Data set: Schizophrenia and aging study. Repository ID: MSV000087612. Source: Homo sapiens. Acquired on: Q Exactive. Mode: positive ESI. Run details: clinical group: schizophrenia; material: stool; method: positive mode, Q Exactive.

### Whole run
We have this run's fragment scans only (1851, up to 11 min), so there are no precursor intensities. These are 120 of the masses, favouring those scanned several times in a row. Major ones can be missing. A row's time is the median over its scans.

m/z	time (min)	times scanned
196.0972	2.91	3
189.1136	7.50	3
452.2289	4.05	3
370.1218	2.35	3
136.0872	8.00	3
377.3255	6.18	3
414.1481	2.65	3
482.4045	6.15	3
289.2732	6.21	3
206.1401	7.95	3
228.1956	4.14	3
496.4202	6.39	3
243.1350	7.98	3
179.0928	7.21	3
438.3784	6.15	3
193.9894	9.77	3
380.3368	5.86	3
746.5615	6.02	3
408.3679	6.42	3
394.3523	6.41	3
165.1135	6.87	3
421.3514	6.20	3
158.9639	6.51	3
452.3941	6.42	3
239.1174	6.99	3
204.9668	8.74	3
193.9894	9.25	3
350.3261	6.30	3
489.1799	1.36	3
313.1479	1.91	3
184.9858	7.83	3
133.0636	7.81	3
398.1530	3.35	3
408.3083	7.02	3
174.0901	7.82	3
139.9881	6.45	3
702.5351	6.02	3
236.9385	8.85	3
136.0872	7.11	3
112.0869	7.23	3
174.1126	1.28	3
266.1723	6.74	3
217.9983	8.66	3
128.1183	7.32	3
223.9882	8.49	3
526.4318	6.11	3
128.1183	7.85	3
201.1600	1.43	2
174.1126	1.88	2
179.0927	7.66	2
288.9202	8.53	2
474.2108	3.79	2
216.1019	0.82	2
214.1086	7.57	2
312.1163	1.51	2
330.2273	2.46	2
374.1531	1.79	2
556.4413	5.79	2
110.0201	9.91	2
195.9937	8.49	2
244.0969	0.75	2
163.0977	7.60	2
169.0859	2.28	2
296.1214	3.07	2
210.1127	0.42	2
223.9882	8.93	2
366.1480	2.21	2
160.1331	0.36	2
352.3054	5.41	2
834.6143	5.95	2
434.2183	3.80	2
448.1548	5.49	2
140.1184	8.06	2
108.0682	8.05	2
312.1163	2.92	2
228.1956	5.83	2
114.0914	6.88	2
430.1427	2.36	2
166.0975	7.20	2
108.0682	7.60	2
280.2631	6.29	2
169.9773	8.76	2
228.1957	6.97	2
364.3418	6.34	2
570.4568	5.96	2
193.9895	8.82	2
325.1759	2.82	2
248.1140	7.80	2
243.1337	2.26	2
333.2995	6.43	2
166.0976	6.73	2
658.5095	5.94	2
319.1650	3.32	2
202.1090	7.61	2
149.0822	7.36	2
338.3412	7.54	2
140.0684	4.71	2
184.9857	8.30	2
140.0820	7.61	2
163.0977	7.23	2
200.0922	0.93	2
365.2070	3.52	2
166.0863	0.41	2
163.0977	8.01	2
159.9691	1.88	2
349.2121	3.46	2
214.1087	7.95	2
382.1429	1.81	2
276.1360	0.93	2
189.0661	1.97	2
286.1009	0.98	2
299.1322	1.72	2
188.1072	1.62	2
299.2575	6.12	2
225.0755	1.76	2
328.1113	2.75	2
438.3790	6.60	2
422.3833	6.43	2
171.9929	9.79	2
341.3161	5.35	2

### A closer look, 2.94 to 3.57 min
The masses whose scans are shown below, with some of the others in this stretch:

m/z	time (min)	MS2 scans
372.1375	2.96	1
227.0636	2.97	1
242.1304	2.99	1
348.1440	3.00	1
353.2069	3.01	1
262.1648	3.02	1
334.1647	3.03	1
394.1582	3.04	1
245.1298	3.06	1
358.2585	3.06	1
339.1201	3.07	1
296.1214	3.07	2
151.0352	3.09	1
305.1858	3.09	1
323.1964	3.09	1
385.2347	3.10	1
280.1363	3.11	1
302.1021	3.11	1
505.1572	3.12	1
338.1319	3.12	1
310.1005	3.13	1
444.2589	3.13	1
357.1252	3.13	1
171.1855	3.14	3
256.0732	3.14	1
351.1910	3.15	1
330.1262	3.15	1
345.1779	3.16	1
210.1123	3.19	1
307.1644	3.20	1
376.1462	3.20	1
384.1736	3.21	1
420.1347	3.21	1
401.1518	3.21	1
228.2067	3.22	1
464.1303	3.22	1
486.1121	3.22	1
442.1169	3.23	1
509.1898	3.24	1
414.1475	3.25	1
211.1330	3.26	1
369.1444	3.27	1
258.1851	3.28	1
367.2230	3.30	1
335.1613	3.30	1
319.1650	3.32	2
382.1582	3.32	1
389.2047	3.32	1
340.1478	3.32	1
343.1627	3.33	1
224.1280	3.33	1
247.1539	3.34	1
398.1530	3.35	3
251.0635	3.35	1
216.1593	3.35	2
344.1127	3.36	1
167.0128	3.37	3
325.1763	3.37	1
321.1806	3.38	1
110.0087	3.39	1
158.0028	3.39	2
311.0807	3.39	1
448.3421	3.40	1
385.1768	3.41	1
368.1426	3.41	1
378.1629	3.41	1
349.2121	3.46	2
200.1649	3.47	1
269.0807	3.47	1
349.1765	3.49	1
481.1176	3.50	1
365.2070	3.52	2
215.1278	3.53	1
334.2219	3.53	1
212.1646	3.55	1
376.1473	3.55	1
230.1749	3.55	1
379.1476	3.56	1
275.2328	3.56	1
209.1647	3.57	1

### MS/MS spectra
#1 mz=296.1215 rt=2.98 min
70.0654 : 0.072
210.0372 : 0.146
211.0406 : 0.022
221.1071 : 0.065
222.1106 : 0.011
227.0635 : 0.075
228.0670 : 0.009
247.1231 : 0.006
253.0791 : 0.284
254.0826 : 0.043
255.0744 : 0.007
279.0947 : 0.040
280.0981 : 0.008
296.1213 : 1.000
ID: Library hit: c1ccc2c(c1)N=C(N1CCNCC1)c1ccccc1S2; C17H17N3S; [M+H]+. Class: Organoheterocyclic compounds > Benzothiazepines.
Fragment ions:
  296.1213 C17H18N3S+ (precursor)
  279.0947 C17H15N2S+
  253.0791 C15H13N2S+
  247.1231 C17H15N2+
  227.0635 C13H11N2S+
  221.1071 C15H13N2+
  210.0372 C13H8NS+ from *C1=Nc2ccccc2Sc2ccccc21
  70.0654 C4H8N+

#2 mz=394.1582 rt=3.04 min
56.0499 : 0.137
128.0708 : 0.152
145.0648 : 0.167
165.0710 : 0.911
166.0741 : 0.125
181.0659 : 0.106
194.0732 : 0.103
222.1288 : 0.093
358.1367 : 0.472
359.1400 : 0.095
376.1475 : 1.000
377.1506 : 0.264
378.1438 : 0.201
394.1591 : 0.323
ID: Likely formula C21H25ClFNO3 ([M+H]+, ion C21H26ClFNO3+).
Chance of each structure for C21H25ClFNO3 [M+H]+:
  Oc1cc(C(O)CCCN2CCC(O)(c3ccc(Cl)cc3)CC2)ccc1F (in silico): 0.11
  OC(CC(O)c1ccc(F)cc1)CN1CCC(O)(c2ccc(Cl)cc2)CC1 (in silico): 0.07
  something else: 0.82
Fragment ions:
  394.1591 C21H26ClFNO3+ (precursor)
  376.1475 C21H24ClFNO2+
  358.1367 C21H22ClFNO+
  222.1288 C13H17FNO+
  194.0732 C11H13ClN+
  181.0659 C10H10FO2+
  165.0710 C10H10FO+
  145.0648 C10H9O+
  128.0708 C6H10NO2+
  56.0499 C3H6N+

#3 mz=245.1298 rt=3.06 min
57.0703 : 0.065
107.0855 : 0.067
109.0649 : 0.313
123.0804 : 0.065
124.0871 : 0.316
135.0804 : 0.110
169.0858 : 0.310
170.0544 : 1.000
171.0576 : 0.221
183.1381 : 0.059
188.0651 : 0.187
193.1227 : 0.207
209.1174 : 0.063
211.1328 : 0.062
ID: Fragments with one fitting formula: 135.0804 C9H11O+, 124.0871 C6H10N3+, 123.0804 C8H11O+, 109.0649 C7H9O+, 107.0855 C8H11+, 57.0703 C4H9+.

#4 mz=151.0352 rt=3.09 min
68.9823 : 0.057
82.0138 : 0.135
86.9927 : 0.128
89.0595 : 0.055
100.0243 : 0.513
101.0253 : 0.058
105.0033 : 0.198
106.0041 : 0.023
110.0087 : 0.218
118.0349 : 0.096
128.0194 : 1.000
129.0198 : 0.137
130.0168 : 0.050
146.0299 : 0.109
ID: Reads as magnesium adduct ion (MgC5H7N2O2+).

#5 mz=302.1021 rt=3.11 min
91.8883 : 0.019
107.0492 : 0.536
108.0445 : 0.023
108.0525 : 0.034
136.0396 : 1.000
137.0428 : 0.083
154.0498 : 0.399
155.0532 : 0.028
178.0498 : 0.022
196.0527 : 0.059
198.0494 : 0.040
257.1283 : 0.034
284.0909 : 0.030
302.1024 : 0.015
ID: Likely formula C16H15NO5 ([M+H]+, ion C16H16NO5+). Likely class: Benzene and substituted derivatives.
Fragment ions:
  302.1024 C16H16NO5+ (precursor)
  154.0498 C7H8NO3+
  136.0396 C7H6NO2+
  107.0492 C7H7O+

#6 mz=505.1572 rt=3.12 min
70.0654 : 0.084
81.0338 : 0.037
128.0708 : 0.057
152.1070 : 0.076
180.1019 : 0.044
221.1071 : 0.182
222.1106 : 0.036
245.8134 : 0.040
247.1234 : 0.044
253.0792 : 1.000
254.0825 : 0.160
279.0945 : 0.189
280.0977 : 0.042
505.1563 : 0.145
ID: Best ion formula, uncertain: C23H29N4O5S2+. Likely class: Benzothiazepines.
Fragment ions:
  505.1563 C23H29N4O5S2+ (precursor)
  180.1019 C10H14NO2+
  152.1070 C9H14NO+
  128.0708 C6H10NO2+
  70.0654 C4H8N+

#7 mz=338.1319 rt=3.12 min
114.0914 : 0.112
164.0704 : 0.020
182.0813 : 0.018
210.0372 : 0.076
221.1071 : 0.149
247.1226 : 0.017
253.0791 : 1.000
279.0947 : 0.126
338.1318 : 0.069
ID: Likely formula C19H19N3OS ([M+H]+, ion C19H20N3OS+).
Chance of each structure for C19H19N3OS [M+H]+:
  O=CCN1CCN(C2=Nc3ccccc3Sc3ccccc32)CC1: 0.20
  something else: 0.80
Fragment ions:
  338.1318 C19H20N3OS+ (precursor)
  279.0947 C17H15N2S+
  253.0791 C15H13N2S+
  221.1071 C15H13N2+
  210.0372 C13H8NS+
  114.0914 C6H12NO+

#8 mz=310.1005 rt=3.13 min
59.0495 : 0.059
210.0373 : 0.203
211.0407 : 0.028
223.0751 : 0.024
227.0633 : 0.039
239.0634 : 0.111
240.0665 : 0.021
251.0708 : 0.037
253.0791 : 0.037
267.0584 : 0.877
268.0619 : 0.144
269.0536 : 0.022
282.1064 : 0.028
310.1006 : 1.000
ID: Candidate ion formulas, none certain: C17H16N3OS+, score 0.73. The first would be C17H15N3OS as [M+H]+. If C17H16N3OS+: assigned ions: 267.0584 C15H11N2OS+, 253.0791 C15H13N2S+, 239.0634 C14H11N2S+, 227.0633 C13H11N2S+, 210.0373 C13H8NS+, 59.0495 C3H7O+.

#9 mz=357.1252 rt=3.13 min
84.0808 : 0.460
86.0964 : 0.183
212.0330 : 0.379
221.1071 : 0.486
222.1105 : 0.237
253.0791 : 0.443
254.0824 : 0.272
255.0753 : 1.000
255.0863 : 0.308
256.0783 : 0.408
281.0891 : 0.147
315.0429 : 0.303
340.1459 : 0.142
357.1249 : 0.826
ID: Fragments with one fitting formula: 86.0964 C5H12N+, 84.0808 C5H10N+. Often a marker: 86.0964 (leucine or isoleucine immonium), 84.0808 (lysine or pipecolate immonium); isomers are possible.

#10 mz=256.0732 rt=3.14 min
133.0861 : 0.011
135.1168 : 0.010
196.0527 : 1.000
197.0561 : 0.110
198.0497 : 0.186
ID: Precursor loses C2H4O2 to 196.0527. Candidate ion formulas, none certain: C11H15NO4P+, score 0.20.

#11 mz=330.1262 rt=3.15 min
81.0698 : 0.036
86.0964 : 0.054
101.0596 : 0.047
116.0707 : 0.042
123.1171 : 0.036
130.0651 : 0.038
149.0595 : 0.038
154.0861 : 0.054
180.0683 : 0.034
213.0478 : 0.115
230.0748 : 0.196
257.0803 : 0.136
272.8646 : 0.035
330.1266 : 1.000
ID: Likely Ufiprazole, COc1ccc2nc(SCc3ncc(C)c(OC)c3C)[nH]c2c1 (C17H19N3O2S, [M+H]+). This scan alone may not settle the call.
Chance of each structure for C17H19N3O2S [M+H]+:
  Ufiprazole, COc1ccc2nc(SCc3ncc(C)c(OC)c3C)[nH]c2c1: 0.72
  something else: 0.28
Fragment ions:
  330.1266 C17H20N3O2S+ (precursor)
  230.0748 C12H12N3S+
  213.0478 C12H9N2S+
  180.0683 C12H8N2+•
  154.0861 C8H12NO2+
  149.0595 C9H9O2+
  130.0651 C9H8N+
  123.1171 C9H15+
  116.0707 C5H10NO2+
  101.0596 C5H9O2+
  86.0964 C5H12N+
  81.0698 C6H9+

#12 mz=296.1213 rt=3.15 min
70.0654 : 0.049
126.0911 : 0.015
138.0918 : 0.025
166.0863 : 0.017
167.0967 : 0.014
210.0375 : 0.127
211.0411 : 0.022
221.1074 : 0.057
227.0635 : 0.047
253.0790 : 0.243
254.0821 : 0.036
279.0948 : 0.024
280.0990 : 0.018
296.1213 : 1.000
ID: [M+H]+ of C17H17N3S: c1ccc2c(c1)N=C(N1CCNCC1)c1ccccc1S2. This scan alone may not settle the call.
Chance of each structure for C17H17N3S [M+H]+:
  c1ccc2c(c1)N=C(N1CCNCC1)c1ccccc1S2: 0.93
  something else: 0.07
Fragment ions:
  296.1213 C17H18N3S+ (precursor)
  279.0948 C17H15N2S+
  253.0790 C15H13N2S+
  227.0635 C13H11N2S+
  221.1074 C15H13N2+
  210.0375 C13H8NS+ from *C1=Nc2ccccc2Sc2ccccc21
  70.0654 C4H8N+

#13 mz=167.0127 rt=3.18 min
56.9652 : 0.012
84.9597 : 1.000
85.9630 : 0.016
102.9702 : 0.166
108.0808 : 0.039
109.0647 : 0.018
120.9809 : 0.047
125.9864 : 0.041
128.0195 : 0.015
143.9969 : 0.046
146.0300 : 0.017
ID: Likely inorganic or metal-containing ion.

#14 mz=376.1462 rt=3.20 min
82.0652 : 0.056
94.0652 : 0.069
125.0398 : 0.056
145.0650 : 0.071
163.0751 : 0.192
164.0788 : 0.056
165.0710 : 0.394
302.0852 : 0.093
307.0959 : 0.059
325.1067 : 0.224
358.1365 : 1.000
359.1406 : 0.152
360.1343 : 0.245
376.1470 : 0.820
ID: Tentatively Haloperidol, O=C(CCCN1CCC(O)(c2ccc(Cl)cc2)CC1)c1ccc(F)cc1 (C21H23ClFNO2, [M+H]+).
Chance of each structure for C21H23ClFNO2 [M+H]+:
  Haloperidol, O=C(CCCN1CCC(O)(c2ccc(Cl)cc2)CC1)c1ccc(F)cc1: 0.58
  O=C(CCCN1CCC(O)(c2ccc(Cl)cc2)CC1)c1ccccc1F: 0.04
  something else: 0.38
Fragment ions:
  376.1470 C21H24ClFNO2+ (precursor)
  358.1365 C21H22ClFNO+
  165.0710 C10H10FO+
  163.0751 C10H11O2+
  145.0650 C10H9O+
  125.0398 C7H6FO+
  94.0652 C6H8N+
  82.0652 C5H8N+

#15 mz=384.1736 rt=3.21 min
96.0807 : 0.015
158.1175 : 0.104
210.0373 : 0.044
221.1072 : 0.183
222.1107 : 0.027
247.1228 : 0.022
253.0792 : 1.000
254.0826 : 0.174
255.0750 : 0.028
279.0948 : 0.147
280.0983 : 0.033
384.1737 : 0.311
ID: [M+H]+, C21H25N3O2S, OCCOCCN1CCN(C2=Nc3ccccc3Sc3ccccc32)CC1, Quetiapine [level 2]. Class: Organoheterocyclic compounds > Benzothiazepines.
Fragment ions:
  384.1737 C21H26N3O2S+ (precursor)
  279.0948 C17H15N2S+
  253.0792 C15H13N2S+
  247.1228 C17H15N2+
  221.1072 C15H13N2+
  210.0373 C13H8NS+ from *C1=Nc2ccccc2Sc2ccccc21
  158.1175 C8H16NO2+

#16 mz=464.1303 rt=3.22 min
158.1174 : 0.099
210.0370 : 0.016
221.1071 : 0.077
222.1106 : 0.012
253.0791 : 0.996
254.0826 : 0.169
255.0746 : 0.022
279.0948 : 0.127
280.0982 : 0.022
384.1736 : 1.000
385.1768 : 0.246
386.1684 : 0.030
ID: Likely formula C21H25N3O5S2 ([M+H]+, ion C21H26N3O5S2+). Likely class: Benzothiazepines.
Chance of each structure for C21H25N3O5S2 [M+H]+:
  O=S(=O)(O)OCCOCCN1CCN(C2=Nc3ccccc3Sc3ccccc32)CC1 (in silico): 0.24
  something else: 0.76
Fragment ions:
  384.1736 C21H26N3O2S+
  279.0948 C17H15N2S+
  253.0791 C15H13N2S+
  221.1071 C15H13N2+
  158.1174 C8H16NO2+

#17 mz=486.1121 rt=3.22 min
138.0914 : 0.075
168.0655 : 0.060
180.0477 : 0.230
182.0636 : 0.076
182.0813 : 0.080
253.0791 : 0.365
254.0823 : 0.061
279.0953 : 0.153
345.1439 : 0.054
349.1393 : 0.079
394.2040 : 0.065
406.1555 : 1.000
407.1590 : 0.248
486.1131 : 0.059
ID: Appears at about the same time as scan 16, and the two masses fit one molecule, C21H25N3O5S2, as [M+H]+ there and [M+Na]+ here. That would make the ion C21H25N3NaO5S2+.
Fragment ions:
  486.1131 C21H25N3NaO5S2+ (precursor)
  406.1555 C21H25N3NaO2S+
  345.1439 C18H21N2O5+
  182.0813 C9H12NO3+
  182.0636 C9H12NOS+
  180.0477 C9H10NOS+
  168.0655 C8H10NO3+
  138.0914 C8H12NO+

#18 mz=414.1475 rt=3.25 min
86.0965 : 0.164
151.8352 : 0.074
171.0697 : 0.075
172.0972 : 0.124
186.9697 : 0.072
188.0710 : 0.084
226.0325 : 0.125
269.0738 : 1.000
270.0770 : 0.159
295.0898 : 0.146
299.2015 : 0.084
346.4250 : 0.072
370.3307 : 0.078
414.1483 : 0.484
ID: Likely formula C21H23N3O4S ([M+H]+, ion C21H24N3O4S+). Likely class: Benzothiazepines.
Chance of each structure for C21H23N3O4S [M+H]+:
  O=C(O)COCCN1CCN(C2=Nc3ccc(O)cc3Sc3ccccc32)CC1 (in silico): 0.07
  O=C(O)COCCN1CCN(C2=Nc3ccccc3Sc3ccc(O)cc32)CC1 (in silico): 0.03
  O=C(O)COCCN1CCN(C2=Nc3cccc(O)c3Sc3ccccc32)CC1 (in silico): 0.03
  something else: 0.87
Fragment ions:
  414.1483 C21H24N3O4S+ (precursor)
  295.0898 C17H15N2OS+
  269.0738 C15H13N2OS+
  226.0325 C13H8NOS+
  188.0710 C11H10NO2+
  172.0972 C8H14NO3+
  86.0965 C5H12N+

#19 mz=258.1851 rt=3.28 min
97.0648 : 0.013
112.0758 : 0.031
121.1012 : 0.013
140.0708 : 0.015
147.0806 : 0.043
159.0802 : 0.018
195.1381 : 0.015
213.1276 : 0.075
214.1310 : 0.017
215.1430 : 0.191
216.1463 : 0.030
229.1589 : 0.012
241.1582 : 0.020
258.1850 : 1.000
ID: Likely formula C17H23NO ([M+H]+, ion C17H24NO+). Likely class: Morphinans.
Chance of each structure for C17H23NO [M+H]+:
  3-Methoxymorphinan, COc1ccc2c(c1)C13CCCCC1C(C2)NCC3: 0.52
  COc1ccc2c(c1)C13CCCCC1(CCN3)CC2: 0.05
  Cc1cc(O)cc2c1CC1NCCC23CCCCC13: 0.04
  Cc1c(O)ccc2c1CC1NCCC23CCCCC13: 0.03
  something else: 0.36
Fragment ions:
  258.1850 C17H24NO+ (precursor)
  241.1582 C17H21O+
  229.1589 C16H21O+
  215.1430 C15H19O+
  213.1276 C15H17O+
  159.0802 C11H11O+
  147.0806 C10H11O+
  121.1012 C9H13+
  112.0758 C6H10NO+
  97.0648 C6H9O+

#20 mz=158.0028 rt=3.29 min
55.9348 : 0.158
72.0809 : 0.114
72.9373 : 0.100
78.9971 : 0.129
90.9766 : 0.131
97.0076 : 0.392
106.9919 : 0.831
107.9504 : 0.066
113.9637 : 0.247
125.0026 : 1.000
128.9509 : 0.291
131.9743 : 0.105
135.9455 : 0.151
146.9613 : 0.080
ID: Not annotated.

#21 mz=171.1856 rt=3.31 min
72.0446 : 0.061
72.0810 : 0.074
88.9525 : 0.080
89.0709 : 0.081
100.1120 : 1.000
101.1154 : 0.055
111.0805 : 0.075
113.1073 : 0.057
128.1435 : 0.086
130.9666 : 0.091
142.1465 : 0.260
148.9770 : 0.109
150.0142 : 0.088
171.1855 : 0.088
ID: Likely formula C10H22N2 ([M+H]+, ion C10H23N2+).
Chance of each structure for C10H22N2 [M+H]+:
  N,N,N',N'-tetraethylethene-1,2-diamine, CCN(C=CN(CC)CC)CC: 0.17
  something else: 0.83
Fragment ions:
  171.1855 C10H23N2+ (precursor)
  128.1435 C8H18N+
  113.1073 C6H13N2+
  100.1120 C6H14N+
  72.0810 C4H10N+

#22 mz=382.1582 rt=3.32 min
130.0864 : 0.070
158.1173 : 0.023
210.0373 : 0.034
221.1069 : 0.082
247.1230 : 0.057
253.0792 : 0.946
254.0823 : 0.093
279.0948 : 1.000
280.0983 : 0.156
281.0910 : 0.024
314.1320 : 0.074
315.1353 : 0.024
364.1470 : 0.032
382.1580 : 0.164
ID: Likely formula C21H23N3O2S ([M+H]+, ion C21H24N3O2S+). Likely class: Benzothiazepines.
Fragment ions:
  382.1580 C21H24N3O2S+ (precursor)
  314.1320 C17H20N3OS+
  279.0948 C17H15N2S+
  253.0792 C15H13N2S+
  247.1230 C17H15N2+
  221.1069 C15H13N2+
  130.0864 C6H12NO2+

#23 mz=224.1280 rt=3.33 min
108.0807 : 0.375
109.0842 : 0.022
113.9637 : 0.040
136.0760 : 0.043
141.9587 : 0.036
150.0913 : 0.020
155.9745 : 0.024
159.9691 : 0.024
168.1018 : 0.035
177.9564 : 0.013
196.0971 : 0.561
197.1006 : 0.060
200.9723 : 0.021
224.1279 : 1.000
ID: Best ion formula, uncertain: C12H18NO3+.
Fragment ions:
  224.1279 C12H18NO3+ (precursor)
  196.0971 C10H14NO3+
  168.1018 C9H14NO2+
  136.0760 C8H10NO+
  108.0807 C7H10N+

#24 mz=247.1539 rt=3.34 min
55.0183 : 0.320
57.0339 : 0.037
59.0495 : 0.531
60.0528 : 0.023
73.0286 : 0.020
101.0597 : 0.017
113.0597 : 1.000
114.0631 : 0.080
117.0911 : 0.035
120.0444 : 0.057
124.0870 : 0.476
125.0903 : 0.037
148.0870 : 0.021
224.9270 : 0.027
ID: Likely formula C12H22O5 ([M+H]+, ion C12H23O5+).
Fragment ions:
  113.0597 C6H9O2+
  59.0495 C3H7O+
  55.0183 C3H3O+

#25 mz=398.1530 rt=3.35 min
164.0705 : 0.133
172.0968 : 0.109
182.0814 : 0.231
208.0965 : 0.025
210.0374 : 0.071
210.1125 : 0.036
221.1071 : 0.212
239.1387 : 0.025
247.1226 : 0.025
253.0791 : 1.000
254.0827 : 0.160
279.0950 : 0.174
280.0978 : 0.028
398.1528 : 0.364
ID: Likely O=C(O)COCCN1CCN(C2=Nc3ccccc3Sc3ccccc32)CC1 (C21H23N3O3S, [M+H]+). Likely class: Benzothiazepines.
Chance of each structure for C21H23N3O3S [M+H]+:
  O=C(O)COCCN1CCN(C2=Nc3ccccc3Sc3ccccc32)CC1: 0.71
  something else: 0.29
Fragment ions:
  398.1528 C21H24N3O3S+ (precursor)
  279.0950 C17H15N2S+
  253.0791 C15H13N2S+
  221.1071 C15H13N2+
  210.0374 C13H8NS+ from *C1=Nc2ccccc2Sc2ccccc21
  182.0814 C9H12NO3+
  172.0968 C8H14NO3+
  164.0705 C9H10NO2+

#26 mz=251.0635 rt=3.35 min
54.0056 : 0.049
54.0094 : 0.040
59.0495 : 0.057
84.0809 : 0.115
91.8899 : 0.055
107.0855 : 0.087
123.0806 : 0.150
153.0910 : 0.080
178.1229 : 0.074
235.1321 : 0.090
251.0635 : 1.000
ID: Best ion formula, uncertain: C15H11N2S+. Another ion of the same compound would help confirm this.

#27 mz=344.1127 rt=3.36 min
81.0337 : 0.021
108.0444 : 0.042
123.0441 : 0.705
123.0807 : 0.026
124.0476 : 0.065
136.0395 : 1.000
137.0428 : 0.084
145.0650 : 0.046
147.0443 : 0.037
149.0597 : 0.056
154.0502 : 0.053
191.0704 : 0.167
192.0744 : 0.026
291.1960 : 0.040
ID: Best ion formula, uncertain: C18H18NO6+.
Fragment ions:
  191.0704 C11H11O3+
  154.0502 C7H8NO3+
  149.0597 C9H9O2+
  145.0650 C10H9O+
  136.0395 C7H6NO2+
  123.0441 C7H7O2+
  108.0444 C6H6NO+

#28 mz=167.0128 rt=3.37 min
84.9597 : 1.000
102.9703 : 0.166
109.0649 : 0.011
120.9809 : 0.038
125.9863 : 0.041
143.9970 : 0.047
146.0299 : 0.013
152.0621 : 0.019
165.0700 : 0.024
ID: Likely inorganic or metal-containing ion.

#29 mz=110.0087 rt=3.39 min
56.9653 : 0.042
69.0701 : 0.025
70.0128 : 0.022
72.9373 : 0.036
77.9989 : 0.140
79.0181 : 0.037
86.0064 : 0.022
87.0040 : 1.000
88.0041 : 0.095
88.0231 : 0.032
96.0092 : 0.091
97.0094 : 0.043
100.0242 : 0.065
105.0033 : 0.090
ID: Reads as magnesium adduct ion (MgC3H4NO2+).

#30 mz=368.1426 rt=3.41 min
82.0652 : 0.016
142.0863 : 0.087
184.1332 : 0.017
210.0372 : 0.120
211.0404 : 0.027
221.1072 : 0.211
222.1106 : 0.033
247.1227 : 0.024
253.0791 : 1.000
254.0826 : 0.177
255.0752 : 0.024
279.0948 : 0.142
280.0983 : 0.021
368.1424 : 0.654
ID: Likely formula C20H21N3O2S ([M+H]+, ion C20H22N3O2S+). Likely class: Benzothiazepines.
Chance of each structure for C20H21N3O2S [M+H]+:
  O=C(O)CCN1CCN(C2=Nc3ccccc3Sc3ccccc32)CC1: 0.36
  COC(=O)CN1CCN(C2=Nc3ccccc3Sc3ccccc32)CC1 (in silico): 0.14
  something else: 0.50
Fragment ions:
  368.1424 C20H22N3O2S+ (precursor)
  279.0948 C17H15N2S+
  253.0791 C15H13N2S+
  221.1072 C15H13N2+
  210.0372 C13H8NS+
  142.0863 C7H12NO2+

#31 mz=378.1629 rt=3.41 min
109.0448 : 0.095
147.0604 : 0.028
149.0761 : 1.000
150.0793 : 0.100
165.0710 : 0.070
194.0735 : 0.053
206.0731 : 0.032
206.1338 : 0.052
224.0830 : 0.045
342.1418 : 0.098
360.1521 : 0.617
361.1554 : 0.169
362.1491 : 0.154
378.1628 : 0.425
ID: [M+H]+ of C21H25ClFNO2. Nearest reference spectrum Reduced haloperidol, OC(CCCN1CCC(O)(c2ccc(Cl)cc2)CC1)c1ccc(F)cc1; the fit is partial, so an isomer is as likely.
Fragment ions:
  378.1628 C21H26ClFNO2+ (precursor)
  360.1521 C21H24ClFNO+
  206.1338 C13H17FN+
  206.0731 C12H13ClN+
  165.0710 C10H10FO+
  149.0761 C10H10F+
  147.0604 C10H8F+
  109.0448 C7H6F+

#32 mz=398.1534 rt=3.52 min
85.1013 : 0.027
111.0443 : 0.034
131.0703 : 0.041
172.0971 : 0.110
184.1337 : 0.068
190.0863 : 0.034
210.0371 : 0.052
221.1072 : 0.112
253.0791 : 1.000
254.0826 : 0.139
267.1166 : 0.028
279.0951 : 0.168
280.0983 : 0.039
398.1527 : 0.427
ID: Likely O=C(O)COCCN1CCN(C2=Nc3ccccc3Sc3ccccc32)CC1 (C21H23N3O3S, [M+H]+). Likely class: Benzothiazepines.
Chance of each structure for C21H23N3O3S [M+H]+:
  O=C(O)COCCN1CCN(C2=Nc3ccccc3Sc3ccccc32)CC1: 0.72
  something else: 0.28
Fragment ions:
  398.1527 C21H24N3O3S+ (precursor)
  279.0951 C17H15N2S+
  253.0791 C15H13N2S+
  221.1072 C15H13N2+
  210.0371 C13H8NS+ from *C1=Nc2ccccc2Sc2ccccc21
  184.1337 C10H18NO2+
  172.0971 C8H14NO3+
  131.0703 C6H11O3+

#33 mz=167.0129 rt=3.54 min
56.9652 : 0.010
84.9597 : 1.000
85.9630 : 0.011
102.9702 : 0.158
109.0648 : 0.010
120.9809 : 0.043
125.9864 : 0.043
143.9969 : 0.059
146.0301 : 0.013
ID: Likely inorganic or metal-containing ion.

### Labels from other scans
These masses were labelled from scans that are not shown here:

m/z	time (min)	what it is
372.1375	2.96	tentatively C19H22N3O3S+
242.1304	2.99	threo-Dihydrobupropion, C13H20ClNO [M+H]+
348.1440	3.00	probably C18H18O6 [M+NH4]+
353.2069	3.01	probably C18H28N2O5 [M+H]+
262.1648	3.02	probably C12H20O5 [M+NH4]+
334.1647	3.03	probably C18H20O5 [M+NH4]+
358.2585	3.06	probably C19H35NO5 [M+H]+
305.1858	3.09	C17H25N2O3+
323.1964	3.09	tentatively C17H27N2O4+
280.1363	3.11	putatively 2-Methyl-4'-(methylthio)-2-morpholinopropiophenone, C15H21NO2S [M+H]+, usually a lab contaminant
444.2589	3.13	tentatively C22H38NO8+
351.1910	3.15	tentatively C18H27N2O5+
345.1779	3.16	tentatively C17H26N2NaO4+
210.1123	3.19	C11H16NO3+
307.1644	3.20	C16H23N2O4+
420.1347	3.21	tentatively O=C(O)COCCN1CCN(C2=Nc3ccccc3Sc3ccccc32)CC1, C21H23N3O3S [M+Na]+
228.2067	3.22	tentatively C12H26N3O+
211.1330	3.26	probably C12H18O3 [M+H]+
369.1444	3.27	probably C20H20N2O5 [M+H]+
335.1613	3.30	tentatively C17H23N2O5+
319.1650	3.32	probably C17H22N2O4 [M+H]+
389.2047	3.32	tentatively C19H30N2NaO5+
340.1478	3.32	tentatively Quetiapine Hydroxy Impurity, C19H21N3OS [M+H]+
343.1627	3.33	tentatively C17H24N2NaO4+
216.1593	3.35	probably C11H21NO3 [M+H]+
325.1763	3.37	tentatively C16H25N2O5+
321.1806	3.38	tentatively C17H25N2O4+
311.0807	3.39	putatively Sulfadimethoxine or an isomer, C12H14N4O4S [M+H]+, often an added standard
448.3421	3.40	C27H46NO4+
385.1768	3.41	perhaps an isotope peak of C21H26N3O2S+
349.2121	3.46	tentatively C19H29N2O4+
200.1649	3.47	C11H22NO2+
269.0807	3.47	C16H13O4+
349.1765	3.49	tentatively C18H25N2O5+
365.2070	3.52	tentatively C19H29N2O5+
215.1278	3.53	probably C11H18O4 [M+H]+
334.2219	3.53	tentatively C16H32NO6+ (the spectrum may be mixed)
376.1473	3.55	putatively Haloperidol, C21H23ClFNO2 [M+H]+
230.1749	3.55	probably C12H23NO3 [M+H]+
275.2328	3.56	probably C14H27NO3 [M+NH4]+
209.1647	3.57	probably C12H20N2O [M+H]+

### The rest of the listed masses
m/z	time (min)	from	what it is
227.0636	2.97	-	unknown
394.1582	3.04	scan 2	probably C21H25ClFNO3 [M+H]+
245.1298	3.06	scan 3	unknown
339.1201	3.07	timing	probably [M+Na]+ of the molecule that gives 334.1647 (C18H20O5)
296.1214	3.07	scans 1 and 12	putatively c1ccc2c(c1)N=C(N1CCNCC1)c1ccccc1S2, C17H17N3S [M+H]+
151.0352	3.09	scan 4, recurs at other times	probably a magnesium adduct ion (perhaps background, or a peak's tail)
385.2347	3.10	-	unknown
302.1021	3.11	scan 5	probably C16H15NO5 [M+H]+
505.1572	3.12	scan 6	tentatively C23H29N4O5S2+
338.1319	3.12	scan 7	probably C19H19N3OS [M+H]+
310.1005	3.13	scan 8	unknown
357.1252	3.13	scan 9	unknown
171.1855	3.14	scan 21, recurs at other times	probably C10H22N2 [M+H]+ (perhaps background, or a peak's tail)
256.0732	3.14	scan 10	unknown
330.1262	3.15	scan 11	likely Ufiprazole, C17H19N3O2S [M+H]+
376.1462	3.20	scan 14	tentatively Haloperidol, C21H23ClFNO2 [M+H]+
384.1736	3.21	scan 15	putatively Quetiapine, C21H25N3O2S [M+H]+
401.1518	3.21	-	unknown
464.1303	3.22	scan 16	probably C21H25N3O5S2 [M+H]+
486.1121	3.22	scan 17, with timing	probably [M+Na]+ of the molecule that gives 464.1303 (C21H25N3O5S2)
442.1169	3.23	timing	probably [M+2Na-H]+ of the molecule that gives 420.1347 (tentatively O=C(O)COCCN1CCN(C2=Nc3ccccc3Sc3ccccc32)CC1)
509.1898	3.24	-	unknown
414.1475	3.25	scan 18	probably C21H23N3O4S [M+H]+
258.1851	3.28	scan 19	probably C17H23NO [M+H]+
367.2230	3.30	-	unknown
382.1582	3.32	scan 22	probably C21H23N3O2S [M+H]+
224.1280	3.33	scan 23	tentatively C12H18NO3+
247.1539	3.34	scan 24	probably C12H22O5 [M+H]+
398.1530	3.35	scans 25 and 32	likely O=C(O)COCCN1CCN(C2=Nc3ccccc3Sc3ccccc32)CC1, C21H23N3O3S [M+H]+
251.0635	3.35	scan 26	tentatively C15H11N2S+
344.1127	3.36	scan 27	tentatively C18H18NO6+
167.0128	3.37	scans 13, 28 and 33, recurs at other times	probably an inorganic or metal-containing ion (perhaps background, or a peak's tail)
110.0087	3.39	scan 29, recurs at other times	probably a magnesium adduct ion (perhaps background, or a peak's tail)
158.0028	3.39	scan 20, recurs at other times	unknown (perhaps background, or a peak's tail)
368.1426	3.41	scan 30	probably C20H21N3O2S [M+H]+
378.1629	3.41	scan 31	tentatively Reduced haloperidol or an isomer, C21H25ClFNO2 [M+H]+
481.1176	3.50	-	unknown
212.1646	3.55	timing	probably [M+H-H2O]+ of the molecule that gives 230.1749 (C12H23NO3)
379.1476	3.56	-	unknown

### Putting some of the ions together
- At 3.03 min, 2 masses probably come from one molecule, C18H20O5: 334.1647 [M+NH4]+ and 339.1201 [M+Na]+.
- At 3.21 min, 2 masses probably come from one molecule, tentatively O=C(O)COCCN1CCN(C2=Nc3ccccc3Sc3ccccc32)CC1 (C21H23N3O3S): 420.1347 [M+Na]+ and 442.1169 [M+2Na-H]+.
- At 3.22 min, 2 masses probably come from one molecule, C21H25N3O5S2: 464.1303 [M+H]+ and 486.1121 [M+Na]+.
- At 3.55 min, 2 masses probably come from one molecule, C12H23NO3: 230.1749 [M+H]+ and 212.1646 [M+H-H2O]+.